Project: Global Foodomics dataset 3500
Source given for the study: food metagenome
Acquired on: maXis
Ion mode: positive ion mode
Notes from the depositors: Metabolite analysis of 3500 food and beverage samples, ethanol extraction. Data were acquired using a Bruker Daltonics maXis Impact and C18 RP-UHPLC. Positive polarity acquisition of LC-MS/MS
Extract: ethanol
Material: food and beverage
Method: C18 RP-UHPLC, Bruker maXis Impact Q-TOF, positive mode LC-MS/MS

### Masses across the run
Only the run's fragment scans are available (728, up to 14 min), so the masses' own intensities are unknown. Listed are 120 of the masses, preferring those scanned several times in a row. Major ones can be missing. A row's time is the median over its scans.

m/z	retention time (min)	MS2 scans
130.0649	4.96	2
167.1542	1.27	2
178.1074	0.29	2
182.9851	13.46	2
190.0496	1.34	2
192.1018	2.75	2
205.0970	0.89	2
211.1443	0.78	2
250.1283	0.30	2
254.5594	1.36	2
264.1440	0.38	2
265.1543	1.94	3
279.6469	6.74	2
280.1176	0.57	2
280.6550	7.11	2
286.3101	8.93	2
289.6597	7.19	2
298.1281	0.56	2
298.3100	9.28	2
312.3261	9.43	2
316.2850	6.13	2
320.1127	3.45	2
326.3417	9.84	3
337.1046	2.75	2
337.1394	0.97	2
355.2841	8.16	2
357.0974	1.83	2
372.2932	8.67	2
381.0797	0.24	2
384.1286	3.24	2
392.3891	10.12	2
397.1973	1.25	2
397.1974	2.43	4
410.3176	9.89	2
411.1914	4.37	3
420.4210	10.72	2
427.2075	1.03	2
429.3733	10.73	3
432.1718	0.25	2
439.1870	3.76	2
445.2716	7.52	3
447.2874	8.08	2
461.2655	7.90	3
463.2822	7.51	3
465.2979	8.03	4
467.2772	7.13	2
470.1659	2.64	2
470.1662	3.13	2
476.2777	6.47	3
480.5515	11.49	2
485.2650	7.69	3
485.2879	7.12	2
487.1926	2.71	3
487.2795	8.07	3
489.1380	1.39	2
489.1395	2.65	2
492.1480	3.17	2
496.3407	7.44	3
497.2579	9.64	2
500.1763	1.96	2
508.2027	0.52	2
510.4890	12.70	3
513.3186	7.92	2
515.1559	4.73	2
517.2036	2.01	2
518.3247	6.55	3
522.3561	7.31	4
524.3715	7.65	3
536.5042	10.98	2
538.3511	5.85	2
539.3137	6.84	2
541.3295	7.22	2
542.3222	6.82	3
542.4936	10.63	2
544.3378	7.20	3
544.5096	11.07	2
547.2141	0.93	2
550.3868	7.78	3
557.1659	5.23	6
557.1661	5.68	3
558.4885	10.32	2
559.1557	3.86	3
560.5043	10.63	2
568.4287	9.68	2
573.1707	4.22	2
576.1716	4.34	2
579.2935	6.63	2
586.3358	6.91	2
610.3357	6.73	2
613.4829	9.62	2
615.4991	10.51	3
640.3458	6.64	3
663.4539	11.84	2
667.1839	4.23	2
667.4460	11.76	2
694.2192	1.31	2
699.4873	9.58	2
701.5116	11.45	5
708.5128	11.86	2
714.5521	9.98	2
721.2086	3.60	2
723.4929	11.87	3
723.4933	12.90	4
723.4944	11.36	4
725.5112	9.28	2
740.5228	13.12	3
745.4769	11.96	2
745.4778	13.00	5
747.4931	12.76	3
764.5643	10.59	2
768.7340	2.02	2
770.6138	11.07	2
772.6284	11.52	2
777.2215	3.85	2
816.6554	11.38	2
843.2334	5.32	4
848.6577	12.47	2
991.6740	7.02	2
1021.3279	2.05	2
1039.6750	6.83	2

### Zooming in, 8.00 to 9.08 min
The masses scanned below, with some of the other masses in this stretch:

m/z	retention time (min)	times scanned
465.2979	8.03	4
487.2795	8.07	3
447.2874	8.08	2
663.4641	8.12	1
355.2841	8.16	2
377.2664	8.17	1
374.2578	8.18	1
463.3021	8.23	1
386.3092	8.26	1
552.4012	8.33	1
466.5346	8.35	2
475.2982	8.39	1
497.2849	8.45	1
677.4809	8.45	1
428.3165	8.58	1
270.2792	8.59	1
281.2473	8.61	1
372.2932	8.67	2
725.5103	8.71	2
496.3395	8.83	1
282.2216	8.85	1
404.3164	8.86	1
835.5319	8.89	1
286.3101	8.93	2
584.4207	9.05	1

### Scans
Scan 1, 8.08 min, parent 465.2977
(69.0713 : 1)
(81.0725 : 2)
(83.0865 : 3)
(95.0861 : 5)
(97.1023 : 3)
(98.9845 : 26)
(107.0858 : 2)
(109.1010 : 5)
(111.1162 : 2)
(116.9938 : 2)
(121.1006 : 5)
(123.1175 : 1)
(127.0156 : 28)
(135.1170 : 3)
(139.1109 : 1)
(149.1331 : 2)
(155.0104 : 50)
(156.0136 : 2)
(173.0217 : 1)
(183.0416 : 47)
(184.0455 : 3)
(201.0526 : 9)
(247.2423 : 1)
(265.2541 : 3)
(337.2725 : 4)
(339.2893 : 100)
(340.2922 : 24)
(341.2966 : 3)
Likely formula C23H45O7P ([M+H]+, ion C23H46O7P+). Confidence 0.97. Class: Glycerophospholipids.
Peak assignments: m/z 339.2893 C21H39O3+; m/z 337.2725 C21H37O3+; m/z 201.0526 C5H14O6P+; m/z 183.0416 C5H12O5P+; m/z 155.0104 C3H8O5P+; m/z 127.0156 C2H8O4P+; m/z 121.1006 C9H13+; m/z 109.1010 C8H13+; m/z 98.9845 H4O4P+; m/z 95.0861 C7H11+
Chance of each structure for C23H45O7P [M+H]+: CCCCCCCCC=CCCCCCCCC(=O)OCC(O)COP(=O)(O)OCC 0.48; CCCCCCCCC=CCCCCCCCC(=O)OCC(O)COP(=O)(OC)OC 0.19; something else 0.33

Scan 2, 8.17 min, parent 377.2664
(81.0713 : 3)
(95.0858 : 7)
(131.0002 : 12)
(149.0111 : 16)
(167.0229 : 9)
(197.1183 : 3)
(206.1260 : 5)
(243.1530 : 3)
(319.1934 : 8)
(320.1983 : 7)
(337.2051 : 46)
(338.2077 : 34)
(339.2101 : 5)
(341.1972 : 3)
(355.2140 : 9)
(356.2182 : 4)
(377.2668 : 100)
Ion formula C21H38NaO4+; adduct and structure open. Another ion of the same compound would help confirm this. Much of the strong signal is not assigned to this ion.

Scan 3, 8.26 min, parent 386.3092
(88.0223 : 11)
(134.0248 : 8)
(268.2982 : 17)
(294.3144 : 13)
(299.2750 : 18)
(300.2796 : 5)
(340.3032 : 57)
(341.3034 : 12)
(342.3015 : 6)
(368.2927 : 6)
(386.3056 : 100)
Neutral losses: CH2O2 to 340.3032. Ranked ion formulas (unconfirmed): C22H44NO2S+, score 0.26.

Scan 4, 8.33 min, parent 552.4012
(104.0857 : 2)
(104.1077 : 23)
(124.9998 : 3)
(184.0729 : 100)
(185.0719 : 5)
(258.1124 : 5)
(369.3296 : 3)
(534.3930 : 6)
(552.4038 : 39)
lysophosphatidylcholine; LPC 20:0; C28H58NO7P; [M+H]+.
Peak assignments: m/z 552.4038 C28H59NO7P+ precursor; m/z 534.3930 C28H57NO6P+ loss of H2O; m/z 184.0729 C5H15NO4P+; m/z 104.1077 C5H14NO+

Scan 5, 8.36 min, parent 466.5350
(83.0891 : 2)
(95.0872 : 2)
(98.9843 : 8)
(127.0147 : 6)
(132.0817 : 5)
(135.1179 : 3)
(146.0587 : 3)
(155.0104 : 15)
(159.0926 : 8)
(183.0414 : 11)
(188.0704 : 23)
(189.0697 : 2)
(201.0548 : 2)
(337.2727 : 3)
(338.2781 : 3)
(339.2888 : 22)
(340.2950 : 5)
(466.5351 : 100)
Tentative composition C32H68N+. This scan alone may not settle the call.

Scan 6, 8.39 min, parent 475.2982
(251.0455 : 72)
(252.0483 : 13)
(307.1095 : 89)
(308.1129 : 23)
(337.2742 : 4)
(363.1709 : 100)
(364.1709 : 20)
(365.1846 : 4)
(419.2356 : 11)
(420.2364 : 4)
Likely formula C28H43O4P ([M+H]+, ion C28H44O4P+). Confidence 0.90. Class: Organic phosphoric acids and derivatives.
Peak assignments: m/z 419.2356 C24H36O4P+ loss of C4H8; m/z 363.1709 C20H28O4P+; m/z 307.1095 C16H20O4P+; m/z 251.0455 C12H12O4P+

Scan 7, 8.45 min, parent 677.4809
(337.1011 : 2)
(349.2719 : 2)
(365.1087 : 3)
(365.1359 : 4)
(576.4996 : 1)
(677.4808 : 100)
Tentative composition C34H70NaO11+. Another ion of the same compound would help confirm this.

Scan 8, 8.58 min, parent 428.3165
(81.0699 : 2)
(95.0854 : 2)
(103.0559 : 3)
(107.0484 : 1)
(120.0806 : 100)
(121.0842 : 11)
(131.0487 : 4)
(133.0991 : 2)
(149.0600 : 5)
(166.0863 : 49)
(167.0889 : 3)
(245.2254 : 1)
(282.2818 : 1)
Lipid FA 18:2 amide of phenylalanine (C27H41NO3, [M+H]+), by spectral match. Double-bond position and branching are not determined. (N-acyl amide).
Peak assignments: m/z 166.0863 C9H12NO2+; m/z 149.0600 C9H9O2+; m/z 131.0487 C9H7O+; m/z 120.0806 C8H10N+; m/z 107.0484 C7H7O+; m/z 95.0854 C7H11+; m/z 81.0699 C6H9+

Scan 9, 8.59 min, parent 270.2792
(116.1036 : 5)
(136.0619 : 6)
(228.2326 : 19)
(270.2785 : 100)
Ion formula C17H36NO+; adduct and structure open. Confidence 0.99.
Peak assignments: m/z 270.2785 C17H36NO+ precursor; m/z 228.2326 C14H30NO+ loss of C3H6
Chance of each structure for C17H35NO [M+H]+: N-(propan-2-yl)tetradecanamide, CCCCCCCCCCCCCC(=O)NC(C)C 0.33; Capsi-amide, CC(=O)NCCCCCCCCCCCCC(C)C 0.13; N-propyltetradecanamide, CCCCCCCCCCCCCC(=O)NCCC 0.07; 12-methyl-N-propan-2-yltridecanamide, CC(C)CCCCCCCCCCC(=O)NC(C)C 0.05; something else 0.42

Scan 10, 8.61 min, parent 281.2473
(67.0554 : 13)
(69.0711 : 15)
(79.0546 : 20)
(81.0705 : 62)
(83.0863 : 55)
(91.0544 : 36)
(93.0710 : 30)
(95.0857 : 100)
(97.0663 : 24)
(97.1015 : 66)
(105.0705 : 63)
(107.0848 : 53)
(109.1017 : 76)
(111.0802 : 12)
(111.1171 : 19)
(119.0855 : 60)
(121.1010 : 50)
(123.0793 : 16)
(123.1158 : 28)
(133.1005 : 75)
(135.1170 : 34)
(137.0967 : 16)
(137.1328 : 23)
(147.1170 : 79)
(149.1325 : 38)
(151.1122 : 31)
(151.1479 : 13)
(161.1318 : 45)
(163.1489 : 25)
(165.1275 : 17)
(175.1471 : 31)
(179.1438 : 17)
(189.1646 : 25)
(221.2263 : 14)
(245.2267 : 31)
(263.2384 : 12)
Ion formula C18H33O2+; adduct and structure open. Confidence 1.00. Class: Fatty Acyls.
Peak assignments: m/z 263.2384 C18H31O+ loss of H2O; m/z 245.2267 C18H29+ loss of 2 H2O; m/z 221.2263 C16H29+ loss of C2H4O2; m/z 179.1438 C12H19O+; m/z 165.1275 C11H17O+; m/z 163.1489 C12H19+; m/z 151.1479 C11H19+; m/z 151.1122 C10H15O+; m/z 149.1325 C11H17+; m/z 147.1170 C11H15+; m/z 137.1328 C10H17+; m/z 137.0967 C9H13O+; m/z 135.1170 C10H15+; m/z 133.1005 C10H13+; m/z 121.1010 C9H13+; m/z 119.0855 C9H11+; m/z 111.1171 C8H15+; m/z 111.0802 C7H11O+; m/z 109.1017 C8H13+; m/z 107.0848 C8H11+; m/z 105.0705 C8H9+; m/z 97.1015 C7H13+; m/z 95.0857 C7H11+; m/z 91.0544 C7H7+; m/z 83.0863 C6H11+; m/z 81.0705 C6H9+; m/z 79.0546 C6H7+

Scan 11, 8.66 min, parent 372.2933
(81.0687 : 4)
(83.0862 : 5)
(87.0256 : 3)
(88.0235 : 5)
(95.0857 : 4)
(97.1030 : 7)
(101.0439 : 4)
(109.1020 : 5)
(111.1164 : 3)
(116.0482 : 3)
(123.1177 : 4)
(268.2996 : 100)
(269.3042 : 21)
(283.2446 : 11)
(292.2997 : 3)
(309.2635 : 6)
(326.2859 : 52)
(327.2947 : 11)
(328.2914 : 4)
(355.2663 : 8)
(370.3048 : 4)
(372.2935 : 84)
Likely formula C21H41NO2S ([M+H]+, ion C21H42NO2S+). Confidence 0.95. Class: Carboxylic acids and derivatives.
Peak assignments: m/z 372.2935 C21H42NO2S+ precursor; m/z 355.2663 C21H39O2S+ loss of NH3; m/z 326.2859 C20H40NS+ loss of CH2O2; m/z 283.2446 C18H35S+ loss of C3H7NO2; m/z 268.2996 C18H38N+; m/z 109.1020 C8H13+; m/z 83.0862 C6H11+
Chance of each structure for C21H41NO2S [M+H]+: CCCCCCCCCCCCCCCCCC1NC(C(=O)O)CS1 (in silico) 0.22; something else 0.78

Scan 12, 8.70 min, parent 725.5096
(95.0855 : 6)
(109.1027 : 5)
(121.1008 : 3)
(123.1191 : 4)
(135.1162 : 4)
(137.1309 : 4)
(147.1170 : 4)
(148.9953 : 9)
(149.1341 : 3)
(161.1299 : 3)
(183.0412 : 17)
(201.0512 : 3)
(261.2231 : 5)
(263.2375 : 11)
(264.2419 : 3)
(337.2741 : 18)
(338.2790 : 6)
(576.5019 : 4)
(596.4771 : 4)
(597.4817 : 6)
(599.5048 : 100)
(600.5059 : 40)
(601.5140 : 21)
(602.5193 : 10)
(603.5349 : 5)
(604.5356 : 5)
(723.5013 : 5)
Likely formula C41H73O8P ([M+H]+, ion C41H74O8P+). Confidence 0.97.
Peak assignments: m/z 603.5349 C39H71O4+; m/z 599.5048 C39H67O4+; m/z 337.2741 C21H37O3+; m/z 263.2375 C18H31O+; m/z 183.0412 C5H12O5P+; m/z 95.0855 C7H11+

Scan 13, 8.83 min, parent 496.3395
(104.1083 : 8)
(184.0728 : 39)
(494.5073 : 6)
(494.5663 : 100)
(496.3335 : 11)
Ion formula C24H51NO7P+; adduct and structure open. Much of the strong signal is not assigned to this ion.

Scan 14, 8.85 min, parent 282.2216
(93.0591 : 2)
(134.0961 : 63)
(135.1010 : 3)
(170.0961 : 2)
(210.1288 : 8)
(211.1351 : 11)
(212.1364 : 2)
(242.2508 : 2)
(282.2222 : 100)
Tentatively N-phenyl-4-(2,4,4-trimethylpentan-2-yl)aniline, CC(C)(C)CC(C)(C)c1ccc(Nc2ccccc2)cc1 (C20H27N, [M+H]+). Confidence 0.57. Class: Benzene and substituted derivatives.
Peak assignments: m/z 282.2222 C20H28N+ precursor; m/z 211.1351 C15H17N+•; m/z 210.1288 C15H16N+ loss of C5H12; m/z 134.0961 C9H12N+
Chance of each structure for C20H27N [M+H]+: N-phenyl-4-(2,4,4-trimethylpentan-2-yl)aniline, CC(C)(C)CC(C)(C)c1ccc(Nc2ccccc2)cc1 0.57; DBDPA, CC(C)(C)c1ccc(Nc2ccc(C(C)(C)C)cc2)cc1 0.10; 4-(2-methylheptan-2-yl)-N-phenylaniline, CCCCCC(C)(C)c1ccc(Nc2ccccc2)cc1 0.06; something else 0.27

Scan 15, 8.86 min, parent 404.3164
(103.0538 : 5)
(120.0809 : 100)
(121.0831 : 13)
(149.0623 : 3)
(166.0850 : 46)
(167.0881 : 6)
Likely Phe-C16:0, CCCCCCCCCCCCCCCC(=O)NC(Cc1ccccc1)C(=O)O or a close isomer (C25H41NO3, [M+H]+). Confidence 0.80. Class: Carboxylic acids and derivatives. This scan alone may not settle the call.
Peak assignments: m/z 120.0809 C8H10N+; m/z 103.0538 C8H7+

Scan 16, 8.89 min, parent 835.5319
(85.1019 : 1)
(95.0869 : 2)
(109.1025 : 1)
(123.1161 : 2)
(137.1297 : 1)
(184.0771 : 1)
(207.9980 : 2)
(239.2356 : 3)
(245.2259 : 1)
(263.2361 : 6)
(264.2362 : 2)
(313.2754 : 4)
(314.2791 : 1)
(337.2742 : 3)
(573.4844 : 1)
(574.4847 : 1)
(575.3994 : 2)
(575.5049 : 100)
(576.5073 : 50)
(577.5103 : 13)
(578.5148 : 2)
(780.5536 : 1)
Tentatively the lipid PI 34:2 (C43H79O13P, [M+H]+). Confidence 0.64.
Peak assignments: m/z 575.5049 C37H67O4+; m/z 313.2754 C19H37O3+; m/z 263.2361 C18H31O+

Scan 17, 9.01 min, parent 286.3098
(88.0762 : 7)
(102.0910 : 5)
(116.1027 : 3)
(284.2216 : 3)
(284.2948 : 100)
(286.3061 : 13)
Ion formula C18H40NO+; adduct and structure open.

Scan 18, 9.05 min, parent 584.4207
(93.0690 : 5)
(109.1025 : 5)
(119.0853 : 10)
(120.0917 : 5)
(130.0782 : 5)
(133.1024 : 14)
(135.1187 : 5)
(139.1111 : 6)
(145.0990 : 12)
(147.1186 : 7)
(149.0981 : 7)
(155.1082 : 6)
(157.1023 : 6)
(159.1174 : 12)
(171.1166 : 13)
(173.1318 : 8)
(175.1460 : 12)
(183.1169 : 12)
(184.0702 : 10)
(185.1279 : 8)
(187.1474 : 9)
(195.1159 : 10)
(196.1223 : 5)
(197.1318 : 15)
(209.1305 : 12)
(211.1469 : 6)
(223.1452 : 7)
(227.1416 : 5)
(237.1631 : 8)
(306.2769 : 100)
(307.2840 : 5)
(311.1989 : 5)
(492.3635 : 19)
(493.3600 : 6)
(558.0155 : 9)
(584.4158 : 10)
By mass alone: 173.1318 C13H17+, 171.1166 C13H15+, 159.1174 C12H15+, 119.0853 C9H11+, 93.0690 C7H9+.

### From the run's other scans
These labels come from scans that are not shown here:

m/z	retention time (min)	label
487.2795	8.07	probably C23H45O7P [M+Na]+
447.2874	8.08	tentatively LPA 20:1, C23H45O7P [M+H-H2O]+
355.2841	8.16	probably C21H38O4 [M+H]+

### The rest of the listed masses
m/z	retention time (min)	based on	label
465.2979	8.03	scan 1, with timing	probably [M+H]+ of the molecule that gives 447.2874 (tentatively LPA 20:1)
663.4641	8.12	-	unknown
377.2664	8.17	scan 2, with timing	probably [M+Na]+ of the molecule that gives 355.2841 (C21H38O4)
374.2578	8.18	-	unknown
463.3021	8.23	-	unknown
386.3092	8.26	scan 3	unknown
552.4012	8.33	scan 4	LPC 20:0, C28H58NO7P [M+H]+
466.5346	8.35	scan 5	tentatively C32H68N+
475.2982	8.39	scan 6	probably C28H43O4P [M+H]+
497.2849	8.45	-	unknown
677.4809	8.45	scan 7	tentatively C34H70NaO11+
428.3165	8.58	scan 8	putatively FA 18:2 amide of phenylalanine, C27H41NO3 [M+H]+
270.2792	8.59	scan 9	C17H36NO+
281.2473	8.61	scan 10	C18H33O2+
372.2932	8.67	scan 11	probably C21H41NO2S [M+H]+
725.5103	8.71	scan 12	probably C41H73O8P [M+H]+
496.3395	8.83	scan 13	probably C24H51NO7P+ (the spectrum may be mixed)
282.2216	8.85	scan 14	tentatively N-phenyl-4-(2,4,4-trimethylpentan-2-yl)aniline, C20H27N [M+H]+, usually a lab contaminant
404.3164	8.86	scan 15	likely Phe-C16:0 or an isomer, C25H41NO3 [M+H]+
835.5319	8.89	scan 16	tentatively PI 34:2, C43H79O13P [M+H]+
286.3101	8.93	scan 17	probably C18H40NO+
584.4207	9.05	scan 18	unknown

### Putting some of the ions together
- At 8.08 min, 2 masses probably come from one molecule, tentatively LPA 20:1 (C23H45O7P): 447.2874 [M+H-H2O]+ and 465.2979 [M+H]+.
- At 8.16 min, 2 masses probably come from one molecule, C21H38O4: 355.2841 [M+H]+ and 377.2664 [M+Na]+.